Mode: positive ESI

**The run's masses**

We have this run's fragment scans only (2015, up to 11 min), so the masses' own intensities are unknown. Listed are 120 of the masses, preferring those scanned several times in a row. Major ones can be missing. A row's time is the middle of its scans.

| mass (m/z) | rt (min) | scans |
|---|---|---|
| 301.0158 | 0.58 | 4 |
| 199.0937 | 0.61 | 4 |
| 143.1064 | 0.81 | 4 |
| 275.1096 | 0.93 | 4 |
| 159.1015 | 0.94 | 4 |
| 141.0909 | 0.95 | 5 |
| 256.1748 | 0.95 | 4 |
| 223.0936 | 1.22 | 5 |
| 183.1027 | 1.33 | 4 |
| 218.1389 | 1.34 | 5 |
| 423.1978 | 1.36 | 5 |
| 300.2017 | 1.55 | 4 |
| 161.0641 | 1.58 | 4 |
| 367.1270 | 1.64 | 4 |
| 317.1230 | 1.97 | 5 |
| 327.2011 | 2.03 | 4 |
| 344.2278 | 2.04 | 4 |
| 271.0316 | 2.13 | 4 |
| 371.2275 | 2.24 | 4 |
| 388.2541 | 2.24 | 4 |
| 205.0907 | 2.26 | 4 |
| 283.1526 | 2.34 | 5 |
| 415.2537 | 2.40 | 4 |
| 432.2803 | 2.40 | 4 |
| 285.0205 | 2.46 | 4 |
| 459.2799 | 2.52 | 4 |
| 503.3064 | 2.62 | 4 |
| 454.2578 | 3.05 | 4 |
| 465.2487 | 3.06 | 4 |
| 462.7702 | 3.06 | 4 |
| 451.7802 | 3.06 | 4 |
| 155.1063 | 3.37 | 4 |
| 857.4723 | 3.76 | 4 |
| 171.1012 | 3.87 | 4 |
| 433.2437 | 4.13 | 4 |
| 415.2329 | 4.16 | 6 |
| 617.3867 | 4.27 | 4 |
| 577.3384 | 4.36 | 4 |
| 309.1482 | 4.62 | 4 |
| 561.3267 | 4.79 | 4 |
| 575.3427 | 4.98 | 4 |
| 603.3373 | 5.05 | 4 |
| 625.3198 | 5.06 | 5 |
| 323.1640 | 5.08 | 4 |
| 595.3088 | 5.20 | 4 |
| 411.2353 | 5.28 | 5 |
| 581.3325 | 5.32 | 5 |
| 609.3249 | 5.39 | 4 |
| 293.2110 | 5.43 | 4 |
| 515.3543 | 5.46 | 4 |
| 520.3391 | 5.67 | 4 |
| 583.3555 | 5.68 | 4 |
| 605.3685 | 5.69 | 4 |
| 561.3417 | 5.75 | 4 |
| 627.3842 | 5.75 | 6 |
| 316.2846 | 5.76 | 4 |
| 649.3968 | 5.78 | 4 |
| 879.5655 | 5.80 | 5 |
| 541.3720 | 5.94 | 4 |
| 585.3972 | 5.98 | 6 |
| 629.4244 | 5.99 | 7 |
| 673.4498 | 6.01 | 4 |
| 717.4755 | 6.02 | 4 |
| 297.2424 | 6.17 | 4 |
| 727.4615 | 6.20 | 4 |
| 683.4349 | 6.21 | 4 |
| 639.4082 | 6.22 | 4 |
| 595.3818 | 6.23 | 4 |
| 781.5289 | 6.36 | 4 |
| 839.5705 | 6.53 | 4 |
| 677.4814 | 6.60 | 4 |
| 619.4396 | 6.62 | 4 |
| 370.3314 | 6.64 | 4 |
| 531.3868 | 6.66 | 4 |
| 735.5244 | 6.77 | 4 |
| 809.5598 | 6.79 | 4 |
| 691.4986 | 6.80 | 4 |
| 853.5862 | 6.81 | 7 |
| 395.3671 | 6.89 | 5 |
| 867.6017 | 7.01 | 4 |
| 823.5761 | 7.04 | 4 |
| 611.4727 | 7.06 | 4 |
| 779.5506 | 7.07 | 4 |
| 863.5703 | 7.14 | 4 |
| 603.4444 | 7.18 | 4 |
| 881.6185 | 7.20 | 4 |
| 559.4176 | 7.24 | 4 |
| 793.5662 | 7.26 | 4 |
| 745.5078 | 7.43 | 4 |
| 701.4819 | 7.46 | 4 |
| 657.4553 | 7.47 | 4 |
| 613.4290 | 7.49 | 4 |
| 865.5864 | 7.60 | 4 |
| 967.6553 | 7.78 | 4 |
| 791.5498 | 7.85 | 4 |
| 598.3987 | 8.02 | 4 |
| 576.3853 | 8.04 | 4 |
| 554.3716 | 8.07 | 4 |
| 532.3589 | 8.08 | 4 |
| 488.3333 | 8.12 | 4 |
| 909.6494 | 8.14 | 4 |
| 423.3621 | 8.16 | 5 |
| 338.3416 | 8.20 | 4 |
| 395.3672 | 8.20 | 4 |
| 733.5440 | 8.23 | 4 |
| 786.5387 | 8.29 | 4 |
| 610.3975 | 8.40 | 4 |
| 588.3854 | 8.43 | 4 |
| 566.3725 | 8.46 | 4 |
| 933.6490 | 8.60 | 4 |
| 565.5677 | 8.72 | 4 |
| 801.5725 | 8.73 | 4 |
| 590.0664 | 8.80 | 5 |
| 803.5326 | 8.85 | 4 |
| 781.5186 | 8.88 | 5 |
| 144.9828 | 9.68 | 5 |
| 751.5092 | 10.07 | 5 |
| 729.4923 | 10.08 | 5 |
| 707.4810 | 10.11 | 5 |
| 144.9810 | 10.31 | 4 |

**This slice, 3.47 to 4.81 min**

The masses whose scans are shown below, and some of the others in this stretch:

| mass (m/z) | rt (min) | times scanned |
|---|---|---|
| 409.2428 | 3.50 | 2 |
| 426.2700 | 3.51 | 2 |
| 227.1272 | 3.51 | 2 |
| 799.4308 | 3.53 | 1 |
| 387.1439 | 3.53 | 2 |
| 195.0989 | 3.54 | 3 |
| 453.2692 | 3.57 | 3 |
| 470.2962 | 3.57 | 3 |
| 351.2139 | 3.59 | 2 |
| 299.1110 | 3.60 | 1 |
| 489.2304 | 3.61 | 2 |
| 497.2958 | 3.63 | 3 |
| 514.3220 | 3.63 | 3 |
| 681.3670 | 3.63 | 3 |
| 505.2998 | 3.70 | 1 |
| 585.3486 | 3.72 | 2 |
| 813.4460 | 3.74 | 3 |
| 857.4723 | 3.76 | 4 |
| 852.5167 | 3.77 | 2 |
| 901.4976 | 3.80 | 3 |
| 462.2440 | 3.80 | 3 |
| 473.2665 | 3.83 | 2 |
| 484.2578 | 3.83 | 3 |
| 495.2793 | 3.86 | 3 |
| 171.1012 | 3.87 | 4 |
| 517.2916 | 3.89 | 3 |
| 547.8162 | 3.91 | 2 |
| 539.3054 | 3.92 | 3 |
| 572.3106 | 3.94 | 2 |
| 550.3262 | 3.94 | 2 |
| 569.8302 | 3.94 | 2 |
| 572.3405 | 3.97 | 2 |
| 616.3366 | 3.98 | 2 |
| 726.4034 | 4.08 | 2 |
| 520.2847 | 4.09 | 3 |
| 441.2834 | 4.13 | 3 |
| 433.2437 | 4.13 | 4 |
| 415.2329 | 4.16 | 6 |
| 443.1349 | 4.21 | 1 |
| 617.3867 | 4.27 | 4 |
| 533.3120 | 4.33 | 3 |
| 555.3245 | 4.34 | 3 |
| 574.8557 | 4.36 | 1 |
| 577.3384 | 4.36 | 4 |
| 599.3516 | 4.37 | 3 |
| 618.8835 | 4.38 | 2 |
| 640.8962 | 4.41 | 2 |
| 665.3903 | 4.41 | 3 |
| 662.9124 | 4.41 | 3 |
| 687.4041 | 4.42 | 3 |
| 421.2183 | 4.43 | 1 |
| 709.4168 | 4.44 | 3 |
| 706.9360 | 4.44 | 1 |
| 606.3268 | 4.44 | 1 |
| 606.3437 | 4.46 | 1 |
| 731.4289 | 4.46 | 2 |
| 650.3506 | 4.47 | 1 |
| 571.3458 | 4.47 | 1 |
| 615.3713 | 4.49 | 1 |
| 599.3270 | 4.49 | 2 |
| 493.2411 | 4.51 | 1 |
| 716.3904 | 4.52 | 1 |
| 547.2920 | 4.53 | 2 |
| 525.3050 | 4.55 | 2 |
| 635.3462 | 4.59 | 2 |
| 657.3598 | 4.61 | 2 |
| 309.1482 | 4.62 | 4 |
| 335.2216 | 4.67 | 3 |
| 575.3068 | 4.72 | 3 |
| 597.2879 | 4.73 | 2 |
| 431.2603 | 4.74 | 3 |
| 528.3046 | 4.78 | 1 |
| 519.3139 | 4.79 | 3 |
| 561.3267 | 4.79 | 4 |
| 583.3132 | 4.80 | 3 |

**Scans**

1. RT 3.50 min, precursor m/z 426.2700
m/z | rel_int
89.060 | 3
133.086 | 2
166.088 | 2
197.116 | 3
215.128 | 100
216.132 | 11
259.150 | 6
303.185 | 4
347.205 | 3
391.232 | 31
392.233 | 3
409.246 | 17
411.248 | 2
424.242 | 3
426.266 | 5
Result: C19H40NO9+; most likely C19H36O9 as [M+NH4]+. No structure assigned. This scan alone may not settle the call.
Assigned peaks: 215.128 C11H19O4+ | 391.232 C19H35O8+ | 426.266 C19H40NO9+ (precursor)
Chance of each structure for C19H36O9 [M+NH4]+: O=C(O)CCCCCCCC(=O)OCCOCCOCCOCCOCCO (in silico): 16% | none of these: 84%

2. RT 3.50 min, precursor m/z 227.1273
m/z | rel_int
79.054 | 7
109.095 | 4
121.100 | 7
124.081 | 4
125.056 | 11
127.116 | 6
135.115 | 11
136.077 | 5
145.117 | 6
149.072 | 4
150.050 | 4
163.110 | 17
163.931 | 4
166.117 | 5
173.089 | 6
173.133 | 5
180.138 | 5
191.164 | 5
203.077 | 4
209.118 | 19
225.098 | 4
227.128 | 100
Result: Best ion formula, uncertain: C12H19O4+.

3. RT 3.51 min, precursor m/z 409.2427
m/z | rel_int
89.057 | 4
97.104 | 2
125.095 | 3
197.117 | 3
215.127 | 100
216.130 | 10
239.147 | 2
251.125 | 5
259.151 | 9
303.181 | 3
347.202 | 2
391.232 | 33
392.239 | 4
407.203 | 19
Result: Appears at about the same time as scan 1, and the two masses fit one molecule, C19H36O9, as [M+NH4]+ there and [M+H]+ here. Tentatively C#CCOCCOCCOCCOCCOCCOCCOCCOCCO or a related isomer (C19H36O9, [M+H]+). This scan alone may not settle the call.
Assigned peaks: 215.127 C11H19O4+ | 391.232 C19H35O8+
Chance of each structure for C19H36O9 [M+H]+: C#CCOCCOCCOCCOCCOCCOCCOCCOCCO: 31% | CC(C)=CC(=O)OCCOCCOCCOCCOCCOCCOCCO: 4% | none of these: 65%

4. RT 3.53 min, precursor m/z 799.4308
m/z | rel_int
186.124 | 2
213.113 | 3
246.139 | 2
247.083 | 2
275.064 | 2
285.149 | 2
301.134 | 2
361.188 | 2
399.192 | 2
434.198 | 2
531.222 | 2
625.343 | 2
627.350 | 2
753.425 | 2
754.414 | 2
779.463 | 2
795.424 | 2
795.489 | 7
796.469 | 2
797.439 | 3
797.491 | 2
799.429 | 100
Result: Mass differences fit CH2O2 to 753.425.

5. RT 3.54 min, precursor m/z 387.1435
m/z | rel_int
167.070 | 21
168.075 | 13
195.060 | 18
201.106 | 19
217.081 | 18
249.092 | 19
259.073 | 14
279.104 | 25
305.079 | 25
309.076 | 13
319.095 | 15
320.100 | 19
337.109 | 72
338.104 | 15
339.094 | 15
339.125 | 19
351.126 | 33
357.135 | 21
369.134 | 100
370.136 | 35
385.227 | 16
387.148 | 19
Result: Best ion formula, uncertain: C21H23O7+. This scan alone may not settle the call.

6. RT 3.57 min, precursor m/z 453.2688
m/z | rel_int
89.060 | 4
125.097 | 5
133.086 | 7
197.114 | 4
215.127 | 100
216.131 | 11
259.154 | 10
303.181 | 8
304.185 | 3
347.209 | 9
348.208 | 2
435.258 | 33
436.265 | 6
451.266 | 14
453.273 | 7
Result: C21H41O10+; most likely C21H40O10 as [M+H]+. No structure assigned.
Assigned peaks: 89.060 C4H9O2+ | 125.097 C8H13O+ | 133.086 C6H13O3+ | 215.127 C11H19O4+ | 259.154 C13H23O5+ | 303.181 C15H27O6+ | 435.258 C21H39O9+
Chance of each structure for C21H40O10 [M+H]+: O=C(O)CCCCCCCC(=O)OCCOCCOCCOCCOCCOCCO (in silico): 20% | none of these: 80%

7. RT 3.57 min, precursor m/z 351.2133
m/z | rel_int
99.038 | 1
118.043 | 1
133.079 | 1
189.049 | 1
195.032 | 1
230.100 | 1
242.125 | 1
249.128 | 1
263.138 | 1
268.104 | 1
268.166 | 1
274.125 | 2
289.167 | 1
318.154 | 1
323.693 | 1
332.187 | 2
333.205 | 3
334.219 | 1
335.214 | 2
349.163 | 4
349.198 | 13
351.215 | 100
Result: Best ion formula, uncertain: C18H32NaO5+. This scan alone may not settle the call.

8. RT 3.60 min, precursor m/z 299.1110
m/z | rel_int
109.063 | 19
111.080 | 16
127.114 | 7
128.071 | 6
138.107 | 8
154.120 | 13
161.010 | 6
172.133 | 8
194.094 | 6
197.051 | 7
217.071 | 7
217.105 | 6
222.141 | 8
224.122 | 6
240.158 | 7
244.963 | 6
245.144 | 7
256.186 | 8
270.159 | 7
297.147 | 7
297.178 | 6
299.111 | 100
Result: Best ion formula, uncertain: C12H20NaO7+. This scan alone may not settle the call.

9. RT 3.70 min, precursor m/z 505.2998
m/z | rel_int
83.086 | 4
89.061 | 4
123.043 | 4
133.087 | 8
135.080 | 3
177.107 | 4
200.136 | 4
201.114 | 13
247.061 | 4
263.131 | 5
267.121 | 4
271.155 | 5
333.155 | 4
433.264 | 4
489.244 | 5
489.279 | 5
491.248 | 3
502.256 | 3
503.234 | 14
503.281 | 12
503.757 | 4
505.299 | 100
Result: By mass alone: 83.086 C6H11+.

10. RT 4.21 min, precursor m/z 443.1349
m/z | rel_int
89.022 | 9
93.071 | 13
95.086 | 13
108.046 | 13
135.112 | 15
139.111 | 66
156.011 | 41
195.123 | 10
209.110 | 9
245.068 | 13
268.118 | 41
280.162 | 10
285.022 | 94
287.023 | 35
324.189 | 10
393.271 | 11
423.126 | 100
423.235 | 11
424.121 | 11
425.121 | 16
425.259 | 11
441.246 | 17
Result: C17H16FN10O4+ fits the precursor's mass; [M+H]+ of C17H15FN10O4. Structure not assigned.
Assigned peaks: 89.022 C3H5O3+ | 95.086 C7H11+ | 108.046 C3H7FNO2+ | 268.118 C14H14N5O+ | 423.126 C17H15N10O4+ | 425.121 C17H14FN10O3+

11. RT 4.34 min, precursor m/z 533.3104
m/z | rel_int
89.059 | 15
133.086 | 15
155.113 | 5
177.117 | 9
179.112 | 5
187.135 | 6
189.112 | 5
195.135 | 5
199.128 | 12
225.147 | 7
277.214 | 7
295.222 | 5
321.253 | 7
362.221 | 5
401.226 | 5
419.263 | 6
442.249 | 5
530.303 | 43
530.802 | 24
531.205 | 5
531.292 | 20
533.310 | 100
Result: Best ion formula, uncertain: C30H45O8+.

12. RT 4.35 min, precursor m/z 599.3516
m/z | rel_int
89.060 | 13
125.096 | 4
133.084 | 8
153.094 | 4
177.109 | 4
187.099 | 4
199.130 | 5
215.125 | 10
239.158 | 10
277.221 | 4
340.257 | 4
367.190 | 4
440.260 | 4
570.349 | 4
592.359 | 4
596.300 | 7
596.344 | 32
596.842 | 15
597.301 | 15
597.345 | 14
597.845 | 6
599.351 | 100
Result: By mass alone: 125.096 C8H13O+, 89.060 C4H9O2+. Commonly read as 89.060 (polyethylene glycol unit), though other structures fit.

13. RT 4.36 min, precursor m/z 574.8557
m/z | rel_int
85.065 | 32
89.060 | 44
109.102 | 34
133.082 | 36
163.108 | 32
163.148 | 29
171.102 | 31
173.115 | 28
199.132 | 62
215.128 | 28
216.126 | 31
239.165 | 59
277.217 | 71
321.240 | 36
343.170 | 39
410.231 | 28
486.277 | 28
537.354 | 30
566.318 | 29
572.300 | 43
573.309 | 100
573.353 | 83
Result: By mass alone: 171.102 C9H15O3+, 163.148 C12H19+, 163.108 C6H15N2O3+, 89.060 C4H9O2+, 85.065 C5H9O+. Commonly read as 89.060 (polyethylene glycol unit), though other structures fit.

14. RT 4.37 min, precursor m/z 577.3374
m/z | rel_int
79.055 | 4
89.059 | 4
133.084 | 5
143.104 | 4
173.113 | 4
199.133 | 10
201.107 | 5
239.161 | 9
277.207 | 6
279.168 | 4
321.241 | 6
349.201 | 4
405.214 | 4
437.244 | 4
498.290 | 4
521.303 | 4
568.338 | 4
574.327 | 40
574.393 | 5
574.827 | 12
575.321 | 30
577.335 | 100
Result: Best ion formula, uncertain: C32H49O9+. This scan alone may not settle the call.

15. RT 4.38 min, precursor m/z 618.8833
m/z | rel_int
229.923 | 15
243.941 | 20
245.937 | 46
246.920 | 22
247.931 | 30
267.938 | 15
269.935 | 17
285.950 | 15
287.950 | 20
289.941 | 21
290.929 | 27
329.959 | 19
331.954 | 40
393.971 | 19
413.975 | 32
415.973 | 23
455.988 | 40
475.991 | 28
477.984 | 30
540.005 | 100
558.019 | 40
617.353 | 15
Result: Reads as inorganic or metal-containing ion.

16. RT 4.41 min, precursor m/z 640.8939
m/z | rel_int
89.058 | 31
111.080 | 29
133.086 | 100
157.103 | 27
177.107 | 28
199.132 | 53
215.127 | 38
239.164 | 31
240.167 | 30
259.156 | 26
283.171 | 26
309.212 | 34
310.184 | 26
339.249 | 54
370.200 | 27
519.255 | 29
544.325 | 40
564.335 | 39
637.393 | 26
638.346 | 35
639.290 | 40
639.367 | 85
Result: By mass alone: 133.086 C6H13O3+, 111.080 C7H11O+. Commonly read as 133.086 (polyethylene glycol unit), though other structures fit.

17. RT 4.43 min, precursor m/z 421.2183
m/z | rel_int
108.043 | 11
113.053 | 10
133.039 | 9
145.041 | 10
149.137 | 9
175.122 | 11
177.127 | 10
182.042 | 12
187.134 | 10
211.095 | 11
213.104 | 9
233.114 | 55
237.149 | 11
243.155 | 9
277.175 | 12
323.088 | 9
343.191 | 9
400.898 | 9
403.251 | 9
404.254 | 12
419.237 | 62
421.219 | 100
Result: Best ion formula, uncertain: C21H34NaO7+. This scan alone may not settle the call.

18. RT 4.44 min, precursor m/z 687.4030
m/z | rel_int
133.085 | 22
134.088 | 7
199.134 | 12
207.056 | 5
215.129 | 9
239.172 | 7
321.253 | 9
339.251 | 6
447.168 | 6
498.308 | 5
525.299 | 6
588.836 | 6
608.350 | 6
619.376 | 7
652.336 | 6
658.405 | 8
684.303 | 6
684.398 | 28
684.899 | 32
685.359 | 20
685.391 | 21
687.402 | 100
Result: By mass alone: 133.085 C6H13O3+. Commonly read as 133.085 (polyethylene glycol unit), though other structures fit.

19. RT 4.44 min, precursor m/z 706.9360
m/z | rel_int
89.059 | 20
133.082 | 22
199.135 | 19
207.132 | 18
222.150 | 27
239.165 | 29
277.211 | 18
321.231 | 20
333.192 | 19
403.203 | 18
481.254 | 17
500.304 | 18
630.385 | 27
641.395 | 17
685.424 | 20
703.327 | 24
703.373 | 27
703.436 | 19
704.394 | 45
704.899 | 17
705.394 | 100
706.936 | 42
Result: By mass alone: 89.059 C4H9O2+. Commonly read as 89.059 (polyethylene glycol unit), though other structures fit.

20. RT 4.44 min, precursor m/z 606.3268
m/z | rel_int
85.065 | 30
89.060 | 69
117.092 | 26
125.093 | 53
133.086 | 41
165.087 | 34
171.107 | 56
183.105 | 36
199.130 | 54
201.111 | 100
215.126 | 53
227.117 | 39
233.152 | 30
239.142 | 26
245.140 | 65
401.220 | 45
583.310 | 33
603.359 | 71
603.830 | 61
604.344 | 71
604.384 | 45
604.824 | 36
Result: By mass alone: 133.086 C6H13O3+, 89.060 C4H9O2+, 85.065 C5H9O+. Commonly read as 133.086 (polyethylene glycol unit), 89.060 (polyethylene glycol unit), though other structures fit.

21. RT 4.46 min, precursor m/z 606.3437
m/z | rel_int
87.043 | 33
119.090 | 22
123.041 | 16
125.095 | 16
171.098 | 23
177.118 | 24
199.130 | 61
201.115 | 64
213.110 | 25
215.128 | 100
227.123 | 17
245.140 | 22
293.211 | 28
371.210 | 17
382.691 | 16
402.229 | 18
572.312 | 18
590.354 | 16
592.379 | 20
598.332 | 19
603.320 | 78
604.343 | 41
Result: By mass alone: 87.043 C4H7O2+.

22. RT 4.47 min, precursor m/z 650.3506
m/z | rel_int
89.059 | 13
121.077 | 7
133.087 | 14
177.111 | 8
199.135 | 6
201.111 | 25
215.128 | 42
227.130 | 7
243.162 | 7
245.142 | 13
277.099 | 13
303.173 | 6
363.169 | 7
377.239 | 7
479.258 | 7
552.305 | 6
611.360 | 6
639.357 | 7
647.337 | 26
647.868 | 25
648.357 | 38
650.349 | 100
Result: By mass alone: 89.059 C4H9O2+. Commonly read as 89.059 (polyethylene glycol unit), though other structures fit.

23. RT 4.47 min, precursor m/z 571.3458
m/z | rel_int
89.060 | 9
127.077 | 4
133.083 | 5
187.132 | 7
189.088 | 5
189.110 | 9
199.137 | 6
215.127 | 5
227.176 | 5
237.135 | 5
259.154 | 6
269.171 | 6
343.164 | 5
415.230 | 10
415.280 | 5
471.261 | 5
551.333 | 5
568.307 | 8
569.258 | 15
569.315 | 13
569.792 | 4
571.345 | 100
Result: By mass alone: 89.060 C4H9O2+. Commonly read as 89.060 (polyethylene glycol unit), though other structures fit.

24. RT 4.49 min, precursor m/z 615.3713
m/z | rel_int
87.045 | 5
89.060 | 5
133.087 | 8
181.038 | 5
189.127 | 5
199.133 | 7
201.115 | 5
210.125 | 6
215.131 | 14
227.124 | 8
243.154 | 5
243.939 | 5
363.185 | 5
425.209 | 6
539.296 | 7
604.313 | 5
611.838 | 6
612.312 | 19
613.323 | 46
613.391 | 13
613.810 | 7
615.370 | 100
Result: Best ion formula, uncertain: C28H51N6O9+. This spectrum alone may not be enough to confirm it.

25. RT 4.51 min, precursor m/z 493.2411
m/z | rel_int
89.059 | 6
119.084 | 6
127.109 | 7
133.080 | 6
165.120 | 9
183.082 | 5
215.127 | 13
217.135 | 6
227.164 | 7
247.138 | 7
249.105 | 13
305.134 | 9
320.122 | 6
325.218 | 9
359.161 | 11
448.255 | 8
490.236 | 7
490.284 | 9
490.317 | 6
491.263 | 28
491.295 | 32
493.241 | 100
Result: Best ion formula, uncertain: C24H38NaO9+. Another ion of the same compound would help confirm this.

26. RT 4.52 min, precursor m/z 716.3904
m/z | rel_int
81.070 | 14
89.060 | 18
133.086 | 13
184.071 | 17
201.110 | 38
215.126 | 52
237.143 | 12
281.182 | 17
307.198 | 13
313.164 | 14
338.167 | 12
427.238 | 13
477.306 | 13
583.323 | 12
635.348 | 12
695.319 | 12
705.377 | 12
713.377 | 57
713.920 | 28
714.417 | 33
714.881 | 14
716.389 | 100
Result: By mass alone: 133.086 C6H13O3+, 89.060 C4H9O2+, 81.070 C6H9+. Commonly read as 133.086 (polyethylene glycol unit), 89.060 (polyethylene glycol unit), though other structures fit.

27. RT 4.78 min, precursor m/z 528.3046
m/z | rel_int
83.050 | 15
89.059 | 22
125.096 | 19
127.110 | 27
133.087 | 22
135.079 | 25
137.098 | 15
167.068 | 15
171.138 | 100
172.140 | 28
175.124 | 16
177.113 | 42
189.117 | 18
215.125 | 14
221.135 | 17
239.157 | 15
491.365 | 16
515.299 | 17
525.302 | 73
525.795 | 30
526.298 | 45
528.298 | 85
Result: By mass alone: 171.138 C10H19O2+, 89.059 C4H9O2+. Commonly read as 89.059 (polyethylene glycol unit), though other structures fit.

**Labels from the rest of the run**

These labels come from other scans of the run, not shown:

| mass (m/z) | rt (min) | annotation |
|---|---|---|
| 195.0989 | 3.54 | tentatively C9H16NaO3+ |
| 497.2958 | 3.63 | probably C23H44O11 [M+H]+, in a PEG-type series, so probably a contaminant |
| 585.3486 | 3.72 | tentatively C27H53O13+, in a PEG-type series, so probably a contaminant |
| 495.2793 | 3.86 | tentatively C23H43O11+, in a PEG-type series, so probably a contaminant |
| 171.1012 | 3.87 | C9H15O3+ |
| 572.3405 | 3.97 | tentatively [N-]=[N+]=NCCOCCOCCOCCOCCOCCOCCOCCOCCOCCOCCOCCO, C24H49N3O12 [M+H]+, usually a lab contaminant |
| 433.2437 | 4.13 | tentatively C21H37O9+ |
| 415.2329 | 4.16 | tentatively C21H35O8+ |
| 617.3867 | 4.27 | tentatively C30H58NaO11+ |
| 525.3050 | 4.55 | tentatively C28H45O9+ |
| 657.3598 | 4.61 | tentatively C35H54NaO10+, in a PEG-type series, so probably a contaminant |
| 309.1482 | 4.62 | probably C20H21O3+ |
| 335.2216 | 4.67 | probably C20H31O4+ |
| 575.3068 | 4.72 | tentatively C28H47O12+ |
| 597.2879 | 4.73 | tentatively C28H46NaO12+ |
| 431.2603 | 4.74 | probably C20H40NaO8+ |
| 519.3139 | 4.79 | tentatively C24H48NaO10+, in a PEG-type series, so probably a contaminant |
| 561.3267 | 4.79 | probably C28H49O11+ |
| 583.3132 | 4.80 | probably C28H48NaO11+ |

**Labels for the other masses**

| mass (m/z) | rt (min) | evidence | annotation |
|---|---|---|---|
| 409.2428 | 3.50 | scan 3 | tentatively C#CCOCCOCCOCCOCCOCCOCCOCCOCCO or an isomer, C19H36O9 [M+H]+, usually a lab contaminant |
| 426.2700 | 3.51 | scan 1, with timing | probably [M+NH4]+ of the molecule that gives 409.2428 (tentatively C#CCOCCOCCOCCOCCOCCOCCOCCOCCO or an isomer), usually a lab contaminant |
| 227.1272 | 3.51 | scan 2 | tentatively C12H19O4+ |
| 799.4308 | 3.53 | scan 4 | unassigned |
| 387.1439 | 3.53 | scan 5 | tentatively C21H23O7+ |
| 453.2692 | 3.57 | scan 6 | probably C21H40O10 [M+H]+, in a PEG-type series, so probably a contaminant |
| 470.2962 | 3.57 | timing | probably [M+NH4]+ of the molecule that gives 453.2692 (C21H40O10), in a PEG-type series, so probably a contaminant |
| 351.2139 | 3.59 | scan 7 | tentatively C18H32NaO5+ |
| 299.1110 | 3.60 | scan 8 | tentatively C12H20NaO7+ |
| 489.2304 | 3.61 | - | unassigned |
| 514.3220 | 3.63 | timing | probably [M+NH4]+ of the molecule that gives 497.2958 (C23H44O11), in a PEG-type series, so probably a contaminant |
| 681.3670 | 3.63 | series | probably a PEG-type polymer or detergent, in a series 44.026 Da apart in neutral mass |
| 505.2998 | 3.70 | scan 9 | unassigned |
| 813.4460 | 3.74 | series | probably a PEG-type polymer or detergent, in a series 44.026 Da apart in neutral mass |
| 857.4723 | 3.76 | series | probably a PEG-type polymer or detergent, in a series 44.026 Da apart in neutral mass |
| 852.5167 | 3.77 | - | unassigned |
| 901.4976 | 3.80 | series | probably a PEG-type polymer or detergent, in a series 44.026 Da apart in neutral mass |
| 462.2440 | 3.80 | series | probably a PEG-type polymer or detergent, in a series 44.026 Da apart in neutral mass |
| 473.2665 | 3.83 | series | probably a PEG-type polymer or detergent, in a series 44.026 Da apart in neutral mass |
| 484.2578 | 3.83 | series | probably a PEG-type polymer or detergent, in a series 44.026 Da apart in neutral mass |
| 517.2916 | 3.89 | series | probably a PEG-type polymer or detergent, in a series 44.026 Da apart in neutral mass |
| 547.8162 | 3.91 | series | probably a PEG-type polymer or detergent, in a series 44.026 Da apart in neutral mass |
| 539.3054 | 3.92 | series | probably a PEG-type polymer or detergent, in a series 44.026 Da apart in neutral mass |
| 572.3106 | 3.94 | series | probably a PEG-type polymer or detergent, in a series 44.026 Da apart in neutral mass |
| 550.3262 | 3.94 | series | probably a PEG-type polymer or detergent, in a series 44.026 Da apart in neutral mass |
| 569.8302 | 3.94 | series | probably a PEG-type polymer or detergent, in a series 44.026 Da apart in neutral mass |
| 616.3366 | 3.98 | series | probably a PEG-type polymer or detergent, in a series 44.026 Da apart in neutral mass |
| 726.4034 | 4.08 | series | probably a PEG-type polymer or detergent, in a series 44.026 Da apart in neutral mass |
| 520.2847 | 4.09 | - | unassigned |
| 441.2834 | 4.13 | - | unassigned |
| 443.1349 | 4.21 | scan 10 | probably C17H15FN10O4 [M+H]+ |
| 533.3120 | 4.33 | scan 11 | tentatively C30H45O8+, in a PEG-type series, so probably a contaminant |
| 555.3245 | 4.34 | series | probably a PEG-type polymer or detergent, in a series 44.026 Da apart in neutral mass |
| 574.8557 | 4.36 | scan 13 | unassigned |
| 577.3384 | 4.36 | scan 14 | tentatively C32H49O9+, in a PEG-type series, so probably a contaminant |
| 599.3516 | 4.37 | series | probably a PEG-type polymer or detergent, in a series 44.026 Da apart in neutral mass |
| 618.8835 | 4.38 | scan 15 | probably an inorganic or metal-containing ion |
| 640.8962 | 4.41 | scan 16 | unassigned |
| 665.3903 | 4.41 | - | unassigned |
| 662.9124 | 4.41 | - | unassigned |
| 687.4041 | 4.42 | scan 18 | unassigned |
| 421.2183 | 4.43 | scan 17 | tentatively C21H34NaO7+ |
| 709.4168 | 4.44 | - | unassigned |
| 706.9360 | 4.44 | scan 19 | unassigned |
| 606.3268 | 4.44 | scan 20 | unassigned |
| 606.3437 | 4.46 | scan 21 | unassigned |
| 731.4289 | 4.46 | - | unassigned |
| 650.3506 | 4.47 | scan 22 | unassigned |
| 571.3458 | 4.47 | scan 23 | unassigned |
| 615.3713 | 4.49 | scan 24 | tentatively C28H51N6O9+ |
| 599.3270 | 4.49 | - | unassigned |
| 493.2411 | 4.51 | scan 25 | tentatively C24H38NaO9+ |
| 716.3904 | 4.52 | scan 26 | unassigned |
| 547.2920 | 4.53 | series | probably a PEG-type polymer or detergent, in a series 44.026 Da apart in neutral mass |
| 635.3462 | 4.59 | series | probably a PEG-type polymer or detergent, in a series 44.026 Da apart in neutral mass |
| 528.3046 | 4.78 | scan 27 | unassigned |

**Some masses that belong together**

- At 3.50 min, 2 masses probably come from one molecule, tentatively C#CCOCCOCCOCCOCCOCCOCCOCCOCCO or an isomer (C19H36O9), usually a lab contaminant: 409.2428 [M+H]+ and 426.2700 [M+NH4]+.
- At 3.57 min, 2 masses probably come from one molecule, C21H40O10, in a PEG-type series, so probably a contaminant: 453.2692 [M+H]+ and 470.2962 [M+NH4]+.
- At 3.63 min, 2 masses probably come from one molecule, C23H44O11, in a PEG-type series, so probably a contaminant: 497.2958 [M+H]+ and 514.3220 [M+NH4]+.